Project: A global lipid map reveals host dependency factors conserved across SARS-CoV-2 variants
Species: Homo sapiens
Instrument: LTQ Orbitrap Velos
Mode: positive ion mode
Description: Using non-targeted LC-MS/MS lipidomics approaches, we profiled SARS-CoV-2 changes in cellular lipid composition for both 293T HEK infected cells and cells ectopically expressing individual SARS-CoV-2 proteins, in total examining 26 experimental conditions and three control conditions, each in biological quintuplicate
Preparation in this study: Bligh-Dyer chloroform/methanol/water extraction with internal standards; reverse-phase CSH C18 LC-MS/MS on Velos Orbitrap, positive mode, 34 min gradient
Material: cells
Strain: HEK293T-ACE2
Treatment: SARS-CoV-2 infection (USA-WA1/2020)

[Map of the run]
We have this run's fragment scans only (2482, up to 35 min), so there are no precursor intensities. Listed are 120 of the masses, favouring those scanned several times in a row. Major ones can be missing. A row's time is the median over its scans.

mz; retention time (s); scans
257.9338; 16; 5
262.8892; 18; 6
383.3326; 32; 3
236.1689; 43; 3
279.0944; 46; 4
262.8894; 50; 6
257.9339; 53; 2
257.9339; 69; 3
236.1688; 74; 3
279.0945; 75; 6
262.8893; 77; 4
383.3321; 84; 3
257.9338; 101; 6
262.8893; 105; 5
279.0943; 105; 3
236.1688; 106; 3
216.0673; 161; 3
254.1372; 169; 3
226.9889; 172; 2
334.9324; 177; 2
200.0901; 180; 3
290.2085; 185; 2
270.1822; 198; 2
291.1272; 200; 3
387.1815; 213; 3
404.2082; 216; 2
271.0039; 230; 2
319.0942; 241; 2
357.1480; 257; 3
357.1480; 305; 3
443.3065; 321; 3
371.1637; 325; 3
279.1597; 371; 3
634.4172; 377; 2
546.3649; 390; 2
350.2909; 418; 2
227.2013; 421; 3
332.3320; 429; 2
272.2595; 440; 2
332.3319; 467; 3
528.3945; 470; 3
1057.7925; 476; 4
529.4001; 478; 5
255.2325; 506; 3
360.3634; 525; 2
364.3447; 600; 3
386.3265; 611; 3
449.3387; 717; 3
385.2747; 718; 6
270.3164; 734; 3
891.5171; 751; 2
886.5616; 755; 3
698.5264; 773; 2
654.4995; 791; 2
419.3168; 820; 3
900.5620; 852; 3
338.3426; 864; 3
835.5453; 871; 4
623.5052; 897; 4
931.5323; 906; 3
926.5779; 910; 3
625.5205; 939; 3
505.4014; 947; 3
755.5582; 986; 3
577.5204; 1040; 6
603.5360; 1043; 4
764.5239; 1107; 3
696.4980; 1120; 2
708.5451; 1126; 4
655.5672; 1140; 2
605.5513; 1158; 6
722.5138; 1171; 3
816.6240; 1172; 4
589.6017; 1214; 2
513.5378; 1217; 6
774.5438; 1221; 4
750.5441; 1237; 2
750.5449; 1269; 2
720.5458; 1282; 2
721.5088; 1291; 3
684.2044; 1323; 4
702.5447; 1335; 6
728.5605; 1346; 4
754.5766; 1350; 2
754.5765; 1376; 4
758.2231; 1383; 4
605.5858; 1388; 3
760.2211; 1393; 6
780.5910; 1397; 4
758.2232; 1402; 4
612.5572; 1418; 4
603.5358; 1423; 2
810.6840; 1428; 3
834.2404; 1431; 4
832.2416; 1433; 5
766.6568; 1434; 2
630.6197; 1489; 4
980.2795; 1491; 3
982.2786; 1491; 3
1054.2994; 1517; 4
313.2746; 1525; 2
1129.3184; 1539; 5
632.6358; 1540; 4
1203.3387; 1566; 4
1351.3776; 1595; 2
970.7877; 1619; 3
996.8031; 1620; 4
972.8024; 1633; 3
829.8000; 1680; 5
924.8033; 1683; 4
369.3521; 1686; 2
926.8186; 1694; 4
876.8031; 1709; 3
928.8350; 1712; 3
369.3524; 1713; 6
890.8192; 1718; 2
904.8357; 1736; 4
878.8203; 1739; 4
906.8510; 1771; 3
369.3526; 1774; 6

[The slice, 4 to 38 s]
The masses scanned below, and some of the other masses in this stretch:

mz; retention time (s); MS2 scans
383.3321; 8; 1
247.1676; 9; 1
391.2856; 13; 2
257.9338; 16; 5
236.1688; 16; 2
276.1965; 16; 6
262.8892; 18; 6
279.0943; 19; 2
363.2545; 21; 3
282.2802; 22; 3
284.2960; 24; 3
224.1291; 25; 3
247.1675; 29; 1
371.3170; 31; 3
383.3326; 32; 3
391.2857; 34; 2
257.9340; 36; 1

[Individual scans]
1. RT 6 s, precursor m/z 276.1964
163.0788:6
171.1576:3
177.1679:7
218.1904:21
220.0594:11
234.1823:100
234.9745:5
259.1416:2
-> Ion formula probably C17H26NO2+. Some main peaks are unassigned, so the spectrum may be mixed.

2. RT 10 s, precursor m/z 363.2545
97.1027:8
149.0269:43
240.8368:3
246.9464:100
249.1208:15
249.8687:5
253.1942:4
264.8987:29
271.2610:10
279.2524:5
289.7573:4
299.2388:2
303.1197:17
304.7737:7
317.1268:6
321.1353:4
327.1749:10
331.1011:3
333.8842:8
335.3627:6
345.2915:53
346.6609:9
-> Ion formula probably C22H35O4+. This scan alone may not settle the call. Some main peaks are unassigned, so the spectrum may be mixed.

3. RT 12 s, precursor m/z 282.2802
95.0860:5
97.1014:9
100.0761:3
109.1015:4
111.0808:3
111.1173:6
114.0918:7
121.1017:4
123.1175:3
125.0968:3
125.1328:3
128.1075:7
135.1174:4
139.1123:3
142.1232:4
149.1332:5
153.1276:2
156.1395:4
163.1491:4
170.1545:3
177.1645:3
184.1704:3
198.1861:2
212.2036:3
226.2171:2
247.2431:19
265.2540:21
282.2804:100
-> Tentatively the lipid FA 18:1 amide (C18H35NO, [M+H]+). Confidence 0.61.
Peak assignments: m/z 95.0860 C7H11+; m/z 97.1014 C7H13+; m/z 100.0761 C5H10NO+; m/z 109.1015 C8H13+; m/z 111.0808 C7H11O+; m/z 111.1173 C8H15+; m/z 114.0918 C6H12NO+; m/z 121.1017 C9H13+; m/z 123.1175 C9H15+; m/z 125.0968 C8H13O+; m/z 125.1328 C9H17+; m/z 128.1075 C7H14NO+; m/z 135.1174 C10H15+; m/z 139.1123 C9H15O+; m/z 142.1232 C8H16NO+; m/z 149.1332 C11H17+; m/z 153.1276 C10H17O+; m/z 156.1395 C9H18NO+; m/z 170.1545 C10H20NO+; m/z 184.1704 C11H22NO+ (C7H14 lost); m/z 198.1861 C12H24NO+ (C6H12 lost); m/z 226.2171 C14H28NO+ (C4H8 lost); m/z 247.2431 C18H31+ (H2O + NH3 lost); m/z 265.2540 C18H33O+ (NH3 lost); m/z 282.2804 C18H36NO+ (precursor)

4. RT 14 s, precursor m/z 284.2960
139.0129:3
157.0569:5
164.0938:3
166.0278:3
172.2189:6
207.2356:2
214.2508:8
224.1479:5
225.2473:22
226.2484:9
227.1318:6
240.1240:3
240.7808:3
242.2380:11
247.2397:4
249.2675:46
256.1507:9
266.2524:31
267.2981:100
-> Ion formula probably C18H38NO+. Some main peaks are unassigned, so the spectrum may be mixed.

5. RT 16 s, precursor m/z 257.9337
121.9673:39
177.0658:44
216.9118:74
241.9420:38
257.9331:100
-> Reads as inorganic or metal-containing ion. Confidence 0.65.

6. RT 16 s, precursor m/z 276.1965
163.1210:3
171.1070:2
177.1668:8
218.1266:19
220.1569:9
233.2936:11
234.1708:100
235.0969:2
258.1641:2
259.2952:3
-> The ion is C17H26NO2+. This scan alone may not settle the call. Some main peaks are unassigned, so the spectrum may be mixed.

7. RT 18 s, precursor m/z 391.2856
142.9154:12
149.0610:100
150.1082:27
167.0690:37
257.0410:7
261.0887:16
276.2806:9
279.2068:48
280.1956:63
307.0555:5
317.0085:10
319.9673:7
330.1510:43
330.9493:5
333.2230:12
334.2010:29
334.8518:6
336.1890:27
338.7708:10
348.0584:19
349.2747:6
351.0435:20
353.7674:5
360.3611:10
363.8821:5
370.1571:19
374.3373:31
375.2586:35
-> Ion formula probably C24H39O4+. Some main peaks are unassigned, so the spectrum may be mixed.

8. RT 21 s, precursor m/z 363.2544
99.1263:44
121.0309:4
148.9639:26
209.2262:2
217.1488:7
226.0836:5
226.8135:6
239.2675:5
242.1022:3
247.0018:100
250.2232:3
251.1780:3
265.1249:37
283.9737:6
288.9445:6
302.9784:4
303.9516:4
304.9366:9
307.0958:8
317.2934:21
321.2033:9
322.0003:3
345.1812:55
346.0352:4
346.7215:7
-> Ion formula probably C22H35O4+. This scan alone may not settle the call. Some main peaks are unassigned, so the spectrum may be mixed.

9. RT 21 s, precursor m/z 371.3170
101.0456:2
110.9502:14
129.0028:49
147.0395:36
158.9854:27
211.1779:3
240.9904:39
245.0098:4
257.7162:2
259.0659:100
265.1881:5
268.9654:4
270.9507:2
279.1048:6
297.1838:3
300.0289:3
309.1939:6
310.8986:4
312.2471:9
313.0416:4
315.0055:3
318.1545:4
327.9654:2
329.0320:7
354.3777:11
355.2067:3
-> Ion formula probably C22H43O4+. This scan alone may not settle the call. Some main peaks are unassigned, so the spectrum may be mixed.

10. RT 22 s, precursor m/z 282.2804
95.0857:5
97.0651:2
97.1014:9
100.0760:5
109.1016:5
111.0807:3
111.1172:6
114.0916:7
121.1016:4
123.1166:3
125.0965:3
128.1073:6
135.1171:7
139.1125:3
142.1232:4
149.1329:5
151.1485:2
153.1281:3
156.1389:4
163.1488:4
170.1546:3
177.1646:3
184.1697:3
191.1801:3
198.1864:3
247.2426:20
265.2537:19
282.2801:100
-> Tentatively the lipid FA 18:1 amide (C18H35NO, [M+H]+). Confidence 0.61.
Peak assignments: m/z 95.0857 C7H11+; m/z 97.0651 C6H9O+; m/z 97.1014 C7H13+; m/z 100.0760 C5H10NO+; m/z 109.1016 C8H13+; m/z 111.0807 C7H11O+; m/z 111.1172 C8H15+; m/z 114.0916 C6H12NO+; m/z 121.1016 C9H13+; m/z 123.1166 C9H15+; m/z 125.0965 C8H13O+; m/z 128.1073 C7H14NO+; m/z 135.1171 C10H15+; m/z 139.1125 C9H15O+; m/z 142.1232 C8H16NO+; m/z 149.1329 C11H17+; m/z 151.1485 C11H19+; m/z 153.1281 C10H17O+; m/z 156.1389 C9H18NO+; m/z 170.1546 C10H20NO+; m/z 184.1697 C11H22NO+ (C7H14 lost); m/z 198.1864 C12H24NO+ (C6H12 lost); m/z 247.2426 C18H31+ (H2O + NH3 lost); m/z 265.2537 C18H33O+ (NH3 lost); m/z 282.2801 C18H36NO+ (precursor)

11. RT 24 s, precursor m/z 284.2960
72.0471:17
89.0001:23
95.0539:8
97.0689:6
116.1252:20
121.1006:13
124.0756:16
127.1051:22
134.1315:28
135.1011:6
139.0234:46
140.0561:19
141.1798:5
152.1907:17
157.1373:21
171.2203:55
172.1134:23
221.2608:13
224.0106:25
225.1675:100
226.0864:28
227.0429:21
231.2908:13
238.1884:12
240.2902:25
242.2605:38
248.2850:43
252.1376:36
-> Ion formula probably C18H38NO+. Some main peaks are unassigned, so the spectrum may be mixed.

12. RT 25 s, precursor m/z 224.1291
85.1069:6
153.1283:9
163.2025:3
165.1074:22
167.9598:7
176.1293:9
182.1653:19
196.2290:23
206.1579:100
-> Ion formula probably C12H18NO3+. This scan alone may not settle the call. Some main peaks are unassigned, so the spectrum may be mixed.

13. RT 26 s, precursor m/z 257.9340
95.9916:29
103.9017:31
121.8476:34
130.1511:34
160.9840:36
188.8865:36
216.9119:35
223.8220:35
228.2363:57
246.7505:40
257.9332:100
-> Reads as inorganic or metal-containing ion. Confidence 0.65.

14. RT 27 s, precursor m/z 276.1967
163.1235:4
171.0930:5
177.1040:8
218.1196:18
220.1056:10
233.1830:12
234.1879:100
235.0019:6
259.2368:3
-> Ion formula probably C17H26NO2+. This scan alone may not settle the call. Some main peaks are unassigned, so the spectrum may be mixed.

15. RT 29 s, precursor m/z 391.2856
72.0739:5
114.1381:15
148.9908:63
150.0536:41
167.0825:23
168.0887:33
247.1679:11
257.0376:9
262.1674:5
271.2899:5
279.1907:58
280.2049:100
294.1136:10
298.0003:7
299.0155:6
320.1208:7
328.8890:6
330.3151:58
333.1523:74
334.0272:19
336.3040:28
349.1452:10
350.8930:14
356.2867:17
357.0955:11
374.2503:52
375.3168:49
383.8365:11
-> Ion formula probably C24H39O4+. Some main peaks are unassigned, so the spectrum may be mixed.

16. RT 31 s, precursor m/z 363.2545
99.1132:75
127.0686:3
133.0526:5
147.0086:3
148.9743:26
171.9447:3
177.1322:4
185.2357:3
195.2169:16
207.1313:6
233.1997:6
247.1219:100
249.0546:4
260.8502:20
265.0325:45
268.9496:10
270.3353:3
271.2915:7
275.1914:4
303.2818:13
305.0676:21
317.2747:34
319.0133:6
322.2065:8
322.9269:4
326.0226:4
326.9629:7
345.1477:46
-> Ion formula probably C22H35O4+. This scan alone may not settle the call. Some main peaks are unassigned, so the spectrum may be mixed.

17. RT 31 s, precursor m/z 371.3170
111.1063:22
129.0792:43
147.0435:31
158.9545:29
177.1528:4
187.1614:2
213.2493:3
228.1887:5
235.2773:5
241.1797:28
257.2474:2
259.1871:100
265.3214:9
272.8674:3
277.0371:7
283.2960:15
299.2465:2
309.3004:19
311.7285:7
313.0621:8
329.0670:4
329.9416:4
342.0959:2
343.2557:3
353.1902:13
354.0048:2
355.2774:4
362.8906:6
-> Ion formula probably C22H43O4+. This scan alone may not settle the call. Some main peaks are unassigned, so the spectrum may be mixed.

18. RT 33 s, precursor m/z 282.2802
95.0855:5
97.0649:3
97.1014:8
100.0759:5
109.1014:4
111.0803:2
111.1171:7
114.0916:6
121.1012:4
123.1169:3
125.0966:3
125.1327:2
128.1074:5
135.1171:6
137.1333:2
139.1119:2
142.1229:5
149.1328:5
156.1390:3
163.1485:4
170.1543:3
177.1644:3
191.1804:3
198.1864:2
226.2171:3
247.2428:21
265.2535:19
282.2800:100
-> Tentatively the lipid FA 18:1 amide (C18H35NO, [M+H]+). Confidence 0.61.
Peak assignments: m/z 95.0855 C7H11+; m/z 97.0649 C6H9O+; m/z 97.1014 C7H13+; m/z 100.0759 C5H10NO+; m/z 109.1014 C8H13+; m/z 111.0803 C7H11O+; m/z 111.1171 C8H15+; m/z 114.0916 C6H12NO+; m/z 121.1012 C9H13+; m/z 123.1169 C9H15+; m/z 125.0966 C8H13O+; m/z 125.1327 C9H17+; m/z 128.1074 C7H14NO+; m/z 135.1171 C10H15+; m/z 137.1333 C10H17+; m/z 139.1119 C9H15O+; m/z 142.1229 C8H16NO+; m/z 149.1328 C11H17+; m/z 156.1390 C9H18NO+; m/z 170.1543 C10H20NO+; m/z 198.1864 C12H24NO+ (C6H12 lost); m/z 226.2171 C14H28NO+ (C4H8 lost); m/z 247.2428 C18H31+ (H2O + NH3 lost); m/z 265.2535 C18H33O+ (NH3 lost); m/z 282.2800 C18H36NO+ (precursor)

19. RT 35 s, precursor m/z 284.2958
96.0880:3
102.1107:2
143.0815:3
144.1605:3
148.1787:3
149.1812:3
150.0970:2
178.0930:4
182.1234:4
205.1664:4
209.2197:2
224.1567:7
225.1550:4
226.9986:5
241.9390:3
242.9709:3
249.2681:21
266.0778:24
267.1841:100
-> Ion formula probably C18H38NO+. Some main peaks are unassigned, so the spectrum may be mixed.

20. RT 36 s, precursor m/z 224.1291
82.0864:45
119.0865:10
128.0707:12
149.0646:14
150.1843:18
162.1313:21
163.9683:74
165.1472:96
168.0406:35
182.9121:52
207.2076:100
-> Ion formula probably C12H18NO3+. This scan alone may not settle the call. Some main peaks are unassigned, so the spectrum may be mixed.

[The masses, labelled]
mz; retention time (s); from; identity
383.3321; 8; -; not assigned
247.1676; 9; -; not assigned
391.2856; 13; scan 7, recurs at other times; tentatively C24H39O4+ (the spectrum may be mixed) (perhaps background, or a peak's tail)
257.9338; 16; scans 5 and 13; probably an inorganic or metal-containing ion
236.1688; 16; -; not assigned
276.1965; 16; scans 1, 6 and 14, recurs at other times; tentatively C17H26NO2+ (the spectrum may be mixed) (perhaps background, or a peak's tail)
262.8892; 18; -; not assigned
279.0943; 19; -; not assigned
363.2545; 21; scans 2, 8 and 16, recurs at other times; tentatively C22H35O4+ (the spectrum may be mixed) (perhaps background, or a peak's tail)
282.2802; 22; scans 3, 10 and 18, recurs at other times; tentatively FA 18:1 amide, C18H35NO [M+H]+, usually a lab contaminant (perhaps background, or a peak's tail)
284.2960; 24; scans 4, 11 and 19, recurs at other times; tentatively C18H38NO+ (the spectrum may be mixed) (perhaps background, or a peak's tail)
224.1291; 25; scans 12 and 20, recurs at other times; tentatively C12H18NO3+ (the spectrum may be mixed) (perhaps background, or a peak's tail)
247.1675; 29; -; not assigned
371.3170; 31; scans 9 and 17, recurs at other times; tentatively C22H43O4+ (the spectrum may be mixed) (perhaps background, or a peak's tail)
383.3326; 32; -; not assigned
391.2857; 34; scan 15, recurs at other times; tentatively C24H39O4+ (the spectrum may be mixed) (perhaps background, or a peak's tail)
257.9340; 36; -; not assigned